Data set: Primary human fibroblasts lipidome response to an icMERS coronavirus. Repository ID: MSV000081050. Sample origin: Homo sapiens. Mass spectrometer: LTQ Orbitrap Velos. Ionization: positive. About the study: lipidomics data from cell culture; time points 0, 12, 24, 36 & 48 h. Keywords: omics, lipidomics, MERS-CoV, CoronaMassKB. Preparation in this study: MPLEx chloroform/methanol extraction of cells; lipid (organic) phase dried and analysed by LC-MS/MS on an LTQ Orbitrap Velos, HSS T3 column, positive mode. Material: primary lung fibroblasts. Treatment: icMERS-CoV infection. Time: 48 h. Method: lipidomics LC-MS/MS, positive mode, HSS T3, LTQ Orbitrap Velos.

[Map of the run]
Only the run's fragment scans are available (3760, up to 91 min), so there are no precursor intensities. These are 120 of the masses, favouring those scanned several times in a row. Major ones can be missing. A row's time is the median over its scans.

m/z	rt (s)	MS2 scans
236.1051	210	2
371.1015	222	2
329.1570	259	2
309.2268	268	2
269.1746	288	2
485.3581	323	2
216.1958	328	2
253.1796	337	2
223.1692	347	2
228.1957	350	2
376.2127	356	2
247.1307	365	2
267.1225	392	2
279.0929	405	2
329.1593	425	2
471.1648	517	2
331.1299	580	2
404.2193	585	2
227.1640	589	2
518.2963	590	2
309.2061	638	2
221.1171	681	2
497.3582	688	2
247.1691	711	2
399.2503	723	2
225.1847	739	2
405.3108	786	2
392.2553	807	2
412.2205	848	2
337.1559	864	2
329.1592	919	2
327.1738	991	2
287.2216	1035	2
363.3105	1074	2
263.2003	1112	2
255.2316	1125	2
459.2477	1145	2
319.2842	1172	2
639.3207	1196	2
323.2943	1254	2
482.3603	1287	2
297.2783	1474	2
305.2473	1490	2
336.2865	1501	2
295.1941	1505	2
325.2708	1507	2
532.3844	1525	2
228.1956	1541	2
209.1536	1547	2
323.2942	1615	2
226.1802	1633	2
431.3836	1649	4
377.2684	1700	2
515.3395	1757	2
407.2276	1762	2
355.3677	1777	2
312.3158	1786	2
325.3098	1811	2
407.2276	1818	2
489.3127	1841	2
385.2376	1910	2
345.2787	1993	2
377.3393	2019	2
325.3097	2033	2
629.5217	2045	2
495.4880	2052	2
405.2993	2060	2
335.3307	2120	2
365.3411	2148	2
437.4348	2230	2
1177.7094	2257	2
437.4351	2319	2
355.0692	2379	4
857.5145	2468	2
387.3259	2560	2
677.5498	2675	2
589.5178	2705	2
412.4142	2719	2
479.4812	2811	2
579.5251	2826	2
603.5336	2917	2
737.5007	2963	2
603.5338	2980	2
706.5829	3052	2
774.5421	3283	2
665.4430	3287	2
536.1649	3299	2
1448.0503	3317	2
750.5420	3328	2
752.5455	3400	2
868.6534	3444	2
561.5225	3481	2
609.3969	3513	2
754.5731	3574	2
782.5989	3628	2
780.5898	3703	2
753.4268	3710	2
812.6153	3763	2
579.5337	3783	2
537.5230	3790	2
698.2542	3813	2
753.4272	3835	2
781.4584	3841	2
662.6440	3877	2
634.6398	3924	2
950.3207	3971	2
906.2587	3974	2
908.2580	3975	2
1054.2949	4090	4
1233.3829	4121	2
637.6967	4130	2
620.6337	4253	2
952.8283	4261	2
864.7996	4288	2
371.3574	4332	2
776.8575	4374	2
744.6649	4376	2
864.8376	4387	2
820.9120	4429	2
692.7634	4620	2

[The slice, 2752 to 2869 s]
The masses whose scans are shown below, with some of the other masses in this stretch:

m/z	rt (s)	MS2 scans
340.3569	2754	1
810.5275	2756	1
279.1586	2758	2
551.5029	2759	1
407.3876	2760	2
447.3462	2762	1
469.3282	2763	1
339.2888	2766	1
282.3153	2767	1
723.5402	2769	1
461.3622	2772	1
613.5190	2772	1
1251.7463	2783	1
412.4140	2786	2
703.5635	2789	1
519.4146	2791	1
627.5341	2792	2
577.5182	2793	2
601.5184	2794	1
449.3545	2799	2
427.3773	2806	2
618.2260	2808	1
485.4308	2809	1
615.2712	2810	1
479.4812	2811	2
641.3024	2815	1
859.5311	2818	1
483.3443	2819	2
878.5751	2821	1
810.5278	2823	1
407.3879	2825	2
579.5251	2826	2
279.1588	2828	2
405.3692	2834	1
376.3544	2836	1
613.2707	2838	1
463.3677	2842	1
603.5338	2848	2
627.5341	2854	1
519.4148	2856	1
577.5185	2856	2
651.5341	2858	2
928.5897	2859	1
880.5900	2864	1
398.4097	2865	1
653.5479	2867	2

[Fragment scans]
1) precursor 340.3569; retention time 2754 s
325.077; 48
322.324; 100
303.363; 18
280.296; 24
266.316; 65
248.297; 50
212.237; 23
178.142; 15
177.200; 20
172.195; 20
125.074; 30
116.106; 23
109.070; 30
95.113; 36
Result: Tentative composition C22H46NO+. Much of the strong signal is not assigned to this ion.

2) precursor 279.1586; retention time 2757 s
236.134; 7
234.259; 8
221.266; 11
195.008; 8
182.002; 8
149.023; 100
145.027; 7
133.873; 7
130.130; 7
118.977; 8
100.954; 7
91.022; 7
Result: C16H23O4+; most likely C16H22O4 as [M+H]+. No structure assigned. Estimated probability 0.80. Likely class: Benzene and substituted derivatives.
Ranked candidates for C16H22O4 [M+H]+: Octyl hydrogen phthalate, CCCCCCCCOC(=O)c1ccccc1C(=O)O 0.09; Diisobutyl phthalate, CC(C)COC(=O)c1ccccc1C(=O)OCC(C)C 0.06; Dibutyl phthalate, CCCCOC(=O)c1ccccc1C(=O)OCCCC 0.05; none of these 0.80
Fragment ions: m/z 149.023 C8H5O3+ loss of C8H18O

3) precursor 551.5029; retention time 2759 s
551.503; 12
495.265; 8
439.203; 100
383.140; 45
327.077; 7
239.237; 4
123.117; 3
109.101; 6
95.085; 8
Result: Ion formula C35H67O4+; adduct and structure open. This scan alone may not settle the call. Much of the strong signal is not assigned to this ion.

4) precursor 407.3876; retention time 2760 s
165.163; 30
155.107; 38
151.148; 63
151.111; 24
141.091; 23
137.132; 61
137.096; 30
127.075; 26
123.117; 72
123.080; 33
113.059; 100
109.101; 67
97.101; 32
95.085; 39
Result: Ion formula C27H51O2+; adduct and structure open. Estimated probability 0.94.
Fragment ions: m/z 95.085 C7H11+; m/z 97.101 C7H13+; m/z 109.101 C8H13+; m/z 113.059 C6H9O2+; m/z 123.080 C8H11O+; m/z 123.117 C9H15+; m/z 127.075 C7H11O2+; m/z 137.096 C9H13O+; m/z 137.132 C10H17+; m/z 141.091 C8H13O2+; m/z 151.111 C10H15O+; m/z 151.148 C11H19+; m/z 155.107 C9H15O2+; m/z 165.163 C12H21+

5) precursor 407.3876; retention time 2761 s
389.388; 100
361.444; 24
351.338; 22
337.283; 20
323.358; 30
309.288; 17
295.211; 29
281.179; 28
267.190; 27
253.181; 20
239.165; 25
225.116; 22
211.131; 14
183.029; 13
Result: Ion formula C27H51O2+; adduct and structure open. This scan alone may not settle the call. Much of the strong signal is not assigned to this ion.

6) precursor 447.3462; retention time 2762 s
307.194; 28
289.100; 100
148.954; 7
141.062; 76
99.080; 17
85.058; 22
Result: Tentative composition C28H47O4+. Another ion of the same compound would help confirm this. Much of the strong signal is not assigned to this ion.

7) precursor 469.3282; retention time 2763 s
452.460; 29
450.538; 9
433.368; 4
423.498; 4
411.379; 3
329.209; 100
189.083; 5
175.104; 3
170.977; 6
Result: Tentative composition C28H46NaO4+. Estimated probability 0.70.
Fragment ions: m/z 329.209 C19H30NaO3+ loss of C9H16O

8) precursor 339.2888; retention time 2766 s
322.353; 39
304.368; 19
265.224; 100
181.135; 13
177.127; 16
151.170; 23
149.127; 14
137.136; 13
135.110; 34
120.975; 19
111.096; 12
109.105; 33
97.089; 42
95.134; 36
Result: Tentative composition C21H39O3+. Much of the strong signal is not assigned to this ion.

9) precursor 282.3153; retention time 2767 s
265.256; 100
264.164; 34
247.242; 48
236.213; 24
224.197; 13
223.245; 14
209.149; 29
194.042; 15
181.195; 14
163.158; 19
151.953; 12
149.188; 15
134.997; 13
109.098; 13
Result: Tentative composition C19H40N+. This scan alone may not settle the call. Much of the strong signal is not assigned to this ion.

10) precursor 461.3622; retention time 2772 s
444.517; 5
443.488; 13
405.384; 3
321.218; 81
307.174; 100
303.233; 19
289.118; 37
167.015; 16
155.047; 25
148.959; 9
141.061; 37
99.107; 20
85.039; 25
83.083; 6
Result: Ion formula C29H49O4+; adduct and structure open. This scan alone may not settle the call. Much of the strong signal is not assigned to this ion.

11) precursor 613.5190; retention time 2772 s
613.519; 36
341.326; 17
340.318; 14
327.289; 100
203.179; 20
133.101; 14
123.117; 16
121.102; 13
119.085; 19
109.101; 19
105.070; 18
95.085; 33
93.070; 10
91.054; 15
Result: Tentative composition C40H69O4+.
Fragment ions: m/z 91.054 C7H7+; m/z 93.070 C7H9+; m/z 95.085 C7H11+; m/z 105.070 C8H9+; m/z 109.101 C8H13+; m/z 119.085 C9H11+; m/z 121.102 C9H13+; m/z 123.117 C9H15+; m/z 133.101 C10H13+; m/z 203.179 C15H23+; m/z 327.289 C20H39O3+; m/z 613.519 C40H69O4+ precursor

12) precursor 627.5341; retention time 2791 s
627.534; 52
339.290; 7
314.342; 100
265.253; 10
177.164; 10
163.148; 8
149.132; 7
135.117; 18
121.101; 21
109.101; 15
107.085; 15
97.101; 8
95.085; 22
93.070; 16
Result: Tentative composition C41H71O4+. Estimated probability 0.82.
Fragment ions: m/z 93.070 C7H9+; m/z 95.085 C7H11+; m/z 97.101 C7H13+; m/z 107.085 C8H11+; m/z 109.101 C8H13+; m/z 121.101 C9H13+; m/z 135.117 C10H15+; m/z 149.132 C11H17+; m/z 163.148 C12H19+; m/z 177.164 C13H21+; m/z 265.253 C18H33O+; m/z 339.290 C21H39O3+; m/z 627.534 C41H71O4+ precursor

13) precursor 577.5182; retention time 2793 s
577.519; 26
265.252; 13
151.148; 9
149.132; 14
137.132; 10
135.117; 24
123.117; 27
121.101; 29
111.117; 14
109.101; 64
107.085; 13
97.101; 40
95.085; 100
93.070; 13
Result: Ion formula C37H69O4+; adduct and structure open. Estimated probability 1.00. Likely class: Glycerolipids.
Fragment ions: m/z 93.070 C7H9+; m/z 95.085 C7H11+; m/z 97.101 C7H13+; m/z 107.085 C8H11+; m/z 109.101 C8H13+; m/z 111.117 C8H15+; m/z 121.101 C9H13+; m/z 123.117 C9H15+; m/z 135.117 C10H15+; m/z 137.132 C10H17+; m/z 149.132 C11H17+; m/z 151.148 C11H19+; m/z 265.252 C18H33O+; m/z 577.519 C37H69O4+ precursor

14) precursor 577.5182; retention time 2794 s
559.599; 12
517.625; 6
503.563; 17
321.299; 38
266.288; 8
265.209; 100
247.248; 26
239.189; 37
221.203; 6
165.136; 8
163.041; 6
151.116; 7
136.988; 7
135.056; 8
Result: Ion formula C37H69O4+; adduct and structure open. This scan alone may not settle the call. Much of the strong signal is not assigned to this ion.

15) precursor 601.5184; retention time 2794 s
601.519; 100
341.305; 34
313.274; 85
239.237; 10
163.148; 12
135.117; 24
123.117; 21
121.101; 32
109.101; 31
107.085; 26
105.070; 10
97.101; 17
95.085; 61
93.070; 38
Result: Tentative composition C39H69O4+.
Fragment ions: m/z 93.070 C7H9+; m/z 95.085 C7H11+; m/z 97.101 C7H13+; m/z 105.070 C8H9+; m/z 107.085 C8H11+; m/z 109.101 C8H13+; m/z 121.101 C9H13+; m/z 123.117 C9H15+; m/z 135.117 C10H15+; m/z 163.148 C12H19+; m/z 239.237 C16H31O+; m/z 313.274 C19H37O3+; m/z 341.305 C21H41O3+; m/z 601.519 C39H69O4+ precursor

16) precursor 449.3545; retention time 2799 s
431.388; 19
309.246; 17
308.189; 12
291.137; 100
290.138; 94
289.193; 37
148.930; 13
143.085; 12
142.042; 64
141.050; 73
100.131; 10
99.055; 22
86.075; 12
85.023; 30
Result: Small ions: 143.085 C11H11+, 99.055 C4H7N2O+. Formula: undetermined. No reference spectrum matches.

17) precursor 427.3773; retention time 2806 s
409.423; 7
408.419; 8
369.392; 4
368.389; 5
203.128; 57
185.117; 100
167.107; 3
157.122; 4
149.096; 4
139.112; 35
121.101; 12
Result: C26H51O4+; most likely C26H50O4 as [M+H]+. No structure assigned. Estimated probability 0.99. Likely class: Fatty Acyls.
Ranked candidates for C26H50O4 [M+H]+: bis (2ethylhexyl) sebacate, CCCCC(CC)COC(=O)CCCCCCCCC(=O)OCC(CC)CCCC 0.22; Dioctyl sebacate, CCCCCCCCOC(=O)CCCCCCCCC(=O)OCCCCCCCC 0.09; none of these 0.69
Fragment ions: m/z 121.101 C9H13+; m/z 139.112 C9H15O+; m/z 185.117 C10H17O3+; m/z 203.128 C10H19O4+

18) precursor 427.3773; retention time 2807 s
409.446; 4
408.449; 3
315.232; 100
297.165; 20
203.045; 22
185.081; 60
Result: Ion formula C26H51O4+; adduct and structure open. This scan alone may not settle the call. Much of the strong signal is not assigned to this ion.

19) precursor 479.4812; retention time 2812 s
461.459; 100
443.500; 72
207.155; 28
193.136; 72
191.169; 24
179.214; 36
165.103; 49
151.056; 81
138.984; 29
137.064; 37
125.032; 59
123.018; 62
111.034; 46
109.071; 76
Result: Small ions: 165.103 C9H13N2O+, 123.018 C5H3N2O2+. Formula: undetermined. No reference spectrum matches.

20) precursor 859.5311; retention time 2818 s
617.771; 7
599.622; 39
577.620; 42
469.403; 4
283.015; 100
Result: Tentative composition C43H81NaO13P+.

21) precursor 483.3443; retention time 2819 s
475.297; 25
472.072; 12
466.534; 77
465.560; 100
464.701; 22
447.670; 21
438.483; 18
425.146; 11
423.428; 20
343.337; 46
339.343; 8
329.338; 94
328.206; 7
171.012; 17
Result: Ion formula C29H48NaO4+; adduct and structure open. This scan alone may not settle the call.

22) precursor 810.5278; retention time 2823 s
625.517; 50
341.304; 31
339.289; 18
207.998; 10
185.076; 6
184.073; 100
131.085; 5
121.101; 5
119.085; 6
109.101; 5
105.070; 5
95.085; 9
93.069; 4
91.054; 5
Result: C44H77NO10P+; most likely C44H76NO10P as [M+H]+. No structure assigned. Estimated probability 0.91. Likely class: Glycerophospholipids.
Fragment ions: m/z 91.054 C7H7+; m/z 93.069 C7H9+; m/z 95.085 C7H11+; m/z 105.070 C8H9+; m/z 109.101 C8H13+; m/z 119.085 C9H11+; m/z 121.101 C9H13+; m/z 131.085 C10H11+; m/z 184.073 C5H15NO4P+; m/z 339.289 C21H39O3+; m/z 341.304 C21H41O3+

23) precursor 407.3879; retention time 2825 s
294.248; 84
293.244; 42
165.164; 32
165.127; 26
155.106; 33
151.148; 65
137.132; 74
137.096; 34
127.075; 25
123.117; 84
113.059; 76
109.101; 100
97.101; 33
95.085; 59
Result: C27H51O2+; most likely C27H50O2 as [M+H]+. No structure assigned. Estimated probability 0.90.
Ranked candidates for C27H50O2 [M+H]+: CCCCCCCCCCCCCCCCCCCCCCC1=CC(C)OC1=O (in silico) 0.07; none of these 0.93
Fragment ions: m/z 95.085 C7H11+; m/z 97.101 C7H13+; m/z 109.101 C8H13+; m/z 113.059 C6H9O2+; m/z 123.117 C9H15+; m/z 127.075 C7H11O2+; m/z 137.096 C9H13O+; m/z 137.132 C10H17+; m/z 151.148 C11H19+; m/z 155.106 C9H15O2+; m/z 165.127 C11H17O+; m/z 165.164 C12H21+

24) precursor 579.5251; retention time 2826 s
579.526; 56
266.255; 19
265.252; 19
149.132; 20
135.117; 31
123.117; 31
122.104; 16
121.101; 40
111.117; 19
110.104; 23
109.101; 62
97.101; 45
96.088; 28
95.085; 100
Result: Small ions: 149.132 C11H17+, 135.117 C10H15+, 123.117 C9H15+, 121.101 C9H13+, 111.117 C8H15+, 109.101 C8H13+, 97.101 C7H13+, 95.085 C7H11+. Ranked ion formulas (unconfirmed): C39H67N2O+ 0.08. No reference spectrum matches.

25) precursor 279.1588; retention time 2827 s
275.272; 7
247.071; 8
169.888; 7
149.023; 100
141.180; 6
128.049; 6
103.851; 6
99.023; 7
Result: C16H23O4+; most likely C16H22O4 as [M+H]+. No structure assigned. Estimated probability 0.95. Likely class: Benzene and substituted derivatives.
Ranked candidates for C16H22O4 [M+H]+: Octyl hydrogen phthalate, CCCCCCCCOC(=O)c1ccccc1C(=O)O 0.28; Diisobutyl phthalate, CC(C)COC(=O)c1ccccc1C(=O)OCC(C)C 0.07; Dibutyl phthalate, CCCCOC(=O)c1ccccc1C(=O)OCCCC 0.05; 2-Methyl butyl propyl phthalate, CCCOC(=O)c1ccccc1C(=O)OCC(C)CC 0.03; none of these 0.57
Fragment ions: m/z 149.023 C8H5O3+ loss of C8H18O

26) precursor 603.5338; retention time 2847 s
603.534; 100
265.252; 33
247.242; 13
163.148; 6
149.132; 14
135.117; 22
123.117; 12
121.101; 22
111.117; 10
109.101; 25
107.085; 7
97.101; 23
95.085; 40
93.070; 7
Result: C39H71O4+; most likely C39H72O5 as [M+H-H2O]+. No structure assigned. Estimated probability 0.96. Likely class: Glycerolipids.
Fragment ions: m/z 93.070 C7H9+; m/z 95.085 C7H11+; m/z 97.101 C7H13+; m/z 107.085 C8H11+; m/z 109.101 C8H13+; m/z 111.117 C8H15+; m/z 121.101 C9H13+; m/z 123.117 C9H15+; m/z 135.117 C10H15+; m/z 149.132 C11H17+; m/z 163.148 C12H19+; m/z 247.242 C18H31+; m/z 265.252 C18H33O+; m/z 603.534 C39H71O4+ precursor

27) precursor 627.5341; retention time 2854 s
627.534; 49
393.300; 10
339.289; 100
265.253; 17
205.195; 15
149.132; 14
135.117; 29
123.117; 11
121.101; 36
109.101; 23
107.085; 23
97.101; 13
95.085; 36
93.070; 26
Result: C41H71O4+; most likely C41H72O5 as [M+H-H2O]+. No structure assigned. Estimated probability 0.95. Likely class: Glycerolipids.
Fragment ions: m/z 93.070 C7H9+; m/z 95.085 C7H11+; m/z 97.101 C7H13+; m/z 107.085 C8H11+; m/z 109.101 C8H13+; m/z 121.101 C9H13+; m/z 123.117 C9H15+; m/z 135.117 C10H15+; m/z 149.132 C11H17+; m/z 205.195 C15H25+; m/z 265.253 C18H33O+; m/z 339.289 C21H39O3+; m/z 393.300 C24H41O4+; m/z 627.534 C41H71O4+ precursor

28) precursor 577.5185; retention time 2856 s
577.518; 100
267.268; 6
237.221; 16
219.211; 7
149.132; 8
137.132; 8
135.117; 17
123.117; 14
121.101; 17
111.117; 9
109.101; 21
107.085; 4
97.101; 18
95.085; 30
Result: Ion formula C37H69O4+; adduct and structure open. Estimated probability 1.00. Likely class: Glycerolipids.
Fragment ions: m/z 95.085 C7H11+; m/z 97.101 C7H13+; m/z 107.085 C8H11+; m/z 109.101 C8H13+; m/z 111.117 C8H15+; m/z 121.101 C9H13+; m/z 123.117 C9H15+; m/z 135.117 C10H15+; m/z 137.132 C10H17+; m/z 149.132 C11H17+; m/z 219.211 C16H27+; m/z 237.221 C16H29O+; m/z 267.268 C18H35O+; m/z 577.518 C37H69O4+ precursor

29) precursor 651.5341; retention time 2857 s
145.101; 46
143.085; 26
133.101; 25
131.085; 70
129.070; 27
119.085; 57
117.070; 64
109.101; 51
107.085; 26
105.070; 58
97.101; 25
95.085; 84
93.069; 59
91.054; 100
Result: C43H71O4+; most likely C43H72O5 as [M+H-H2O]+. No structure assigned. Estimated probability 0.95. Likely class: Glycerolipids.
Fragment ions: m/z 91.054 C7H7+; m/z 93.069 C7H9+; m/z 95.085 C7H11+; m/z 97.101 C7H13+; m/z 105.070 C8H9+; m/z 107.085 C8H11+; m/z 109.101 C8H13+; m/z 117.070 C9H9+; m/z 119.085 C9H11+; m/z 129.070 C10H9+; m/z 131.085 C10H11+; m/z 133.101 C10H13+; m/z 143.085 C11H11+; m/z 145.101 C11H13+

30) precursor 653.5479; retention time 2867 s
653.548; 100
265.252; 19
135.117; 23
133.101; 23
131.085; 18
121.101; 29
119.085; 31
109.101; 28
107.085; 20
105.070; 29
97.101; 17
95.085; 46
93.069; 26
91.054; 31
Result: Ion formula C43H73O4+; adduct and structure open. Estimated probability 0.98. Likely class: Glycerolipids.
Fragment ions: m/z 91.054 C7H7+; m/z 93.069 C7H9+; m/z 95.085 C7H11+; m/z 97.101 C7H13+; m/z 105.070 C8H9+; m/z 107.085 C8H11+; m/z 109.101 C8H13+; m/z 119.085 C9H11+; m/z 121.101 C9H13+; m/z 131.085 C10H11+; m/z 133.101 C10H13+; m/z 135.117 C10H15+; m/z 265.252 C18H33O+; m/z 653.548 C43H73O4+ precursor

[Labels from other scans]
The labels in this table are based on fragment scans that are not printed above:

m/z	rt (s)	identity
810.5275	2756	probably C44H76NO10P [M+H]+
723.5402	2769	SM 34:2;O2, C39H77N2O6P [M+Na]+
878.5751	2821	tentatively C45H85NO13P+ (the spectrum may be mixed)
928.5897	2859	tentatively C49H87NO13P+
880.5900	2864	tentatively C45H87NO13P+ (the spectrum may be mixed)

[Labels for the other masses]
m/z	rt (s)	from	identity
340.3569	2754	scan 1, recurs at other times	tentatively C22H46NO+ (the spectrum may be mixed) (perhaps background, or a peak's tail)
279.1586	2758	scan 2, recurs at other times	probably C16H22O4 [M+H]+ (perhaps background, or a peak's tail)
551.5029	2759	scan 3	probably C35H67O4+ (the spectrum may be mixed)
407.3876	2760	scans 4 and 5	C27H51O2+
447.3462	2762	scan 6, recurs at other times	tentatively C28H47O4+ (the spectrum may be mixed) (perhaps background, or a peak's tail)
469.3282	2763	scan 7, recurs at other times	tentatively C28H46NaO4+ (perhaps background, or a peak's tail)
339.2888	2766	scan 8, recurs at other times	tentatively C21H39O3+ (the spectrum may be mixed) (perhaps background, or a peak's tail)
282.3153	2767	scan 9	tentatively C19H40N+ (the spectrum may be mixed)
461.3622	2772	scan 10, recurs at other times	probably C29H49O4+ (the spectrum may be mixed) (perhaps background, or a peak's tail)
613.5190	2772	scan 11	tentatively C40H69O4+
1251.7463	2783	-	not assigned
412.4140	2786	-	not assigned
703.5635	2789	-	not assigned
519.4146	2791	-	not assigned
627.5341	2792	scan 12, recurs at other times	tentatively C41H71O4+ (perhaps background, or a peak's tail)
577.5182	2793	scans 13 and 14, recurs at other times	C37H69O4+ (perhaps background, or a peak's tail)
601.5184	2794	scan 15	tentatively C39H69O4+
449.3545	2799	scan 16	not assigned
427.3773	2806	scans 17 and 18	probably C26H50O4 [M+H]+
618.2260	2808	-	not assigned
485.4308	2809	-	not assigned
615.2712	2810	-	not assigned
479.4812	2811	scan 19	not assigned
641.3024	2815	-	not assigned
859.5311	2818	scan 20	tentatively C43H81NaO13P+
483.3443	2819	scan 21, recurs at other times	probably C29H48NaO4+ (perhaps background, or a peak's tail)
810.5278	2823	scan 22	probably C44H76NO10P [M+H]+
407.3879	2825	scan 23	probably C27H50O2 [M+H]+
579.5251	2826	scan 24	not assigned
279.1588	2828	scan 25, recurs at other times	probably C16H22O4 [M+H]+ (perhaps background, or a peak's tail)
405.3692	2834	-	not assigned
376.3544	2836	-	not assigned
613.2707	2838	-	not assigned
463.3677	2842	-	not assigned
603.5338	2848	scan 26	probably C39H72O5 [M+H-H2O]+
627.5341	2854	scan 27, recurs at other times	probably C41H72O5 [M+H-H2O]+ (perhaps background, or a peak's tail)
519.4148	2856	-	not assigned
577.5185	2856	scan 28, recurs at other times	C37H69O4+ (perhaps background, or a peak's tail)
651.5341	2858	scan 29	probably C43H72O5 [M+H-H2O]+
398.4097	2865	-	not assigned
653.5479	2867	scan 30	C43H73O4+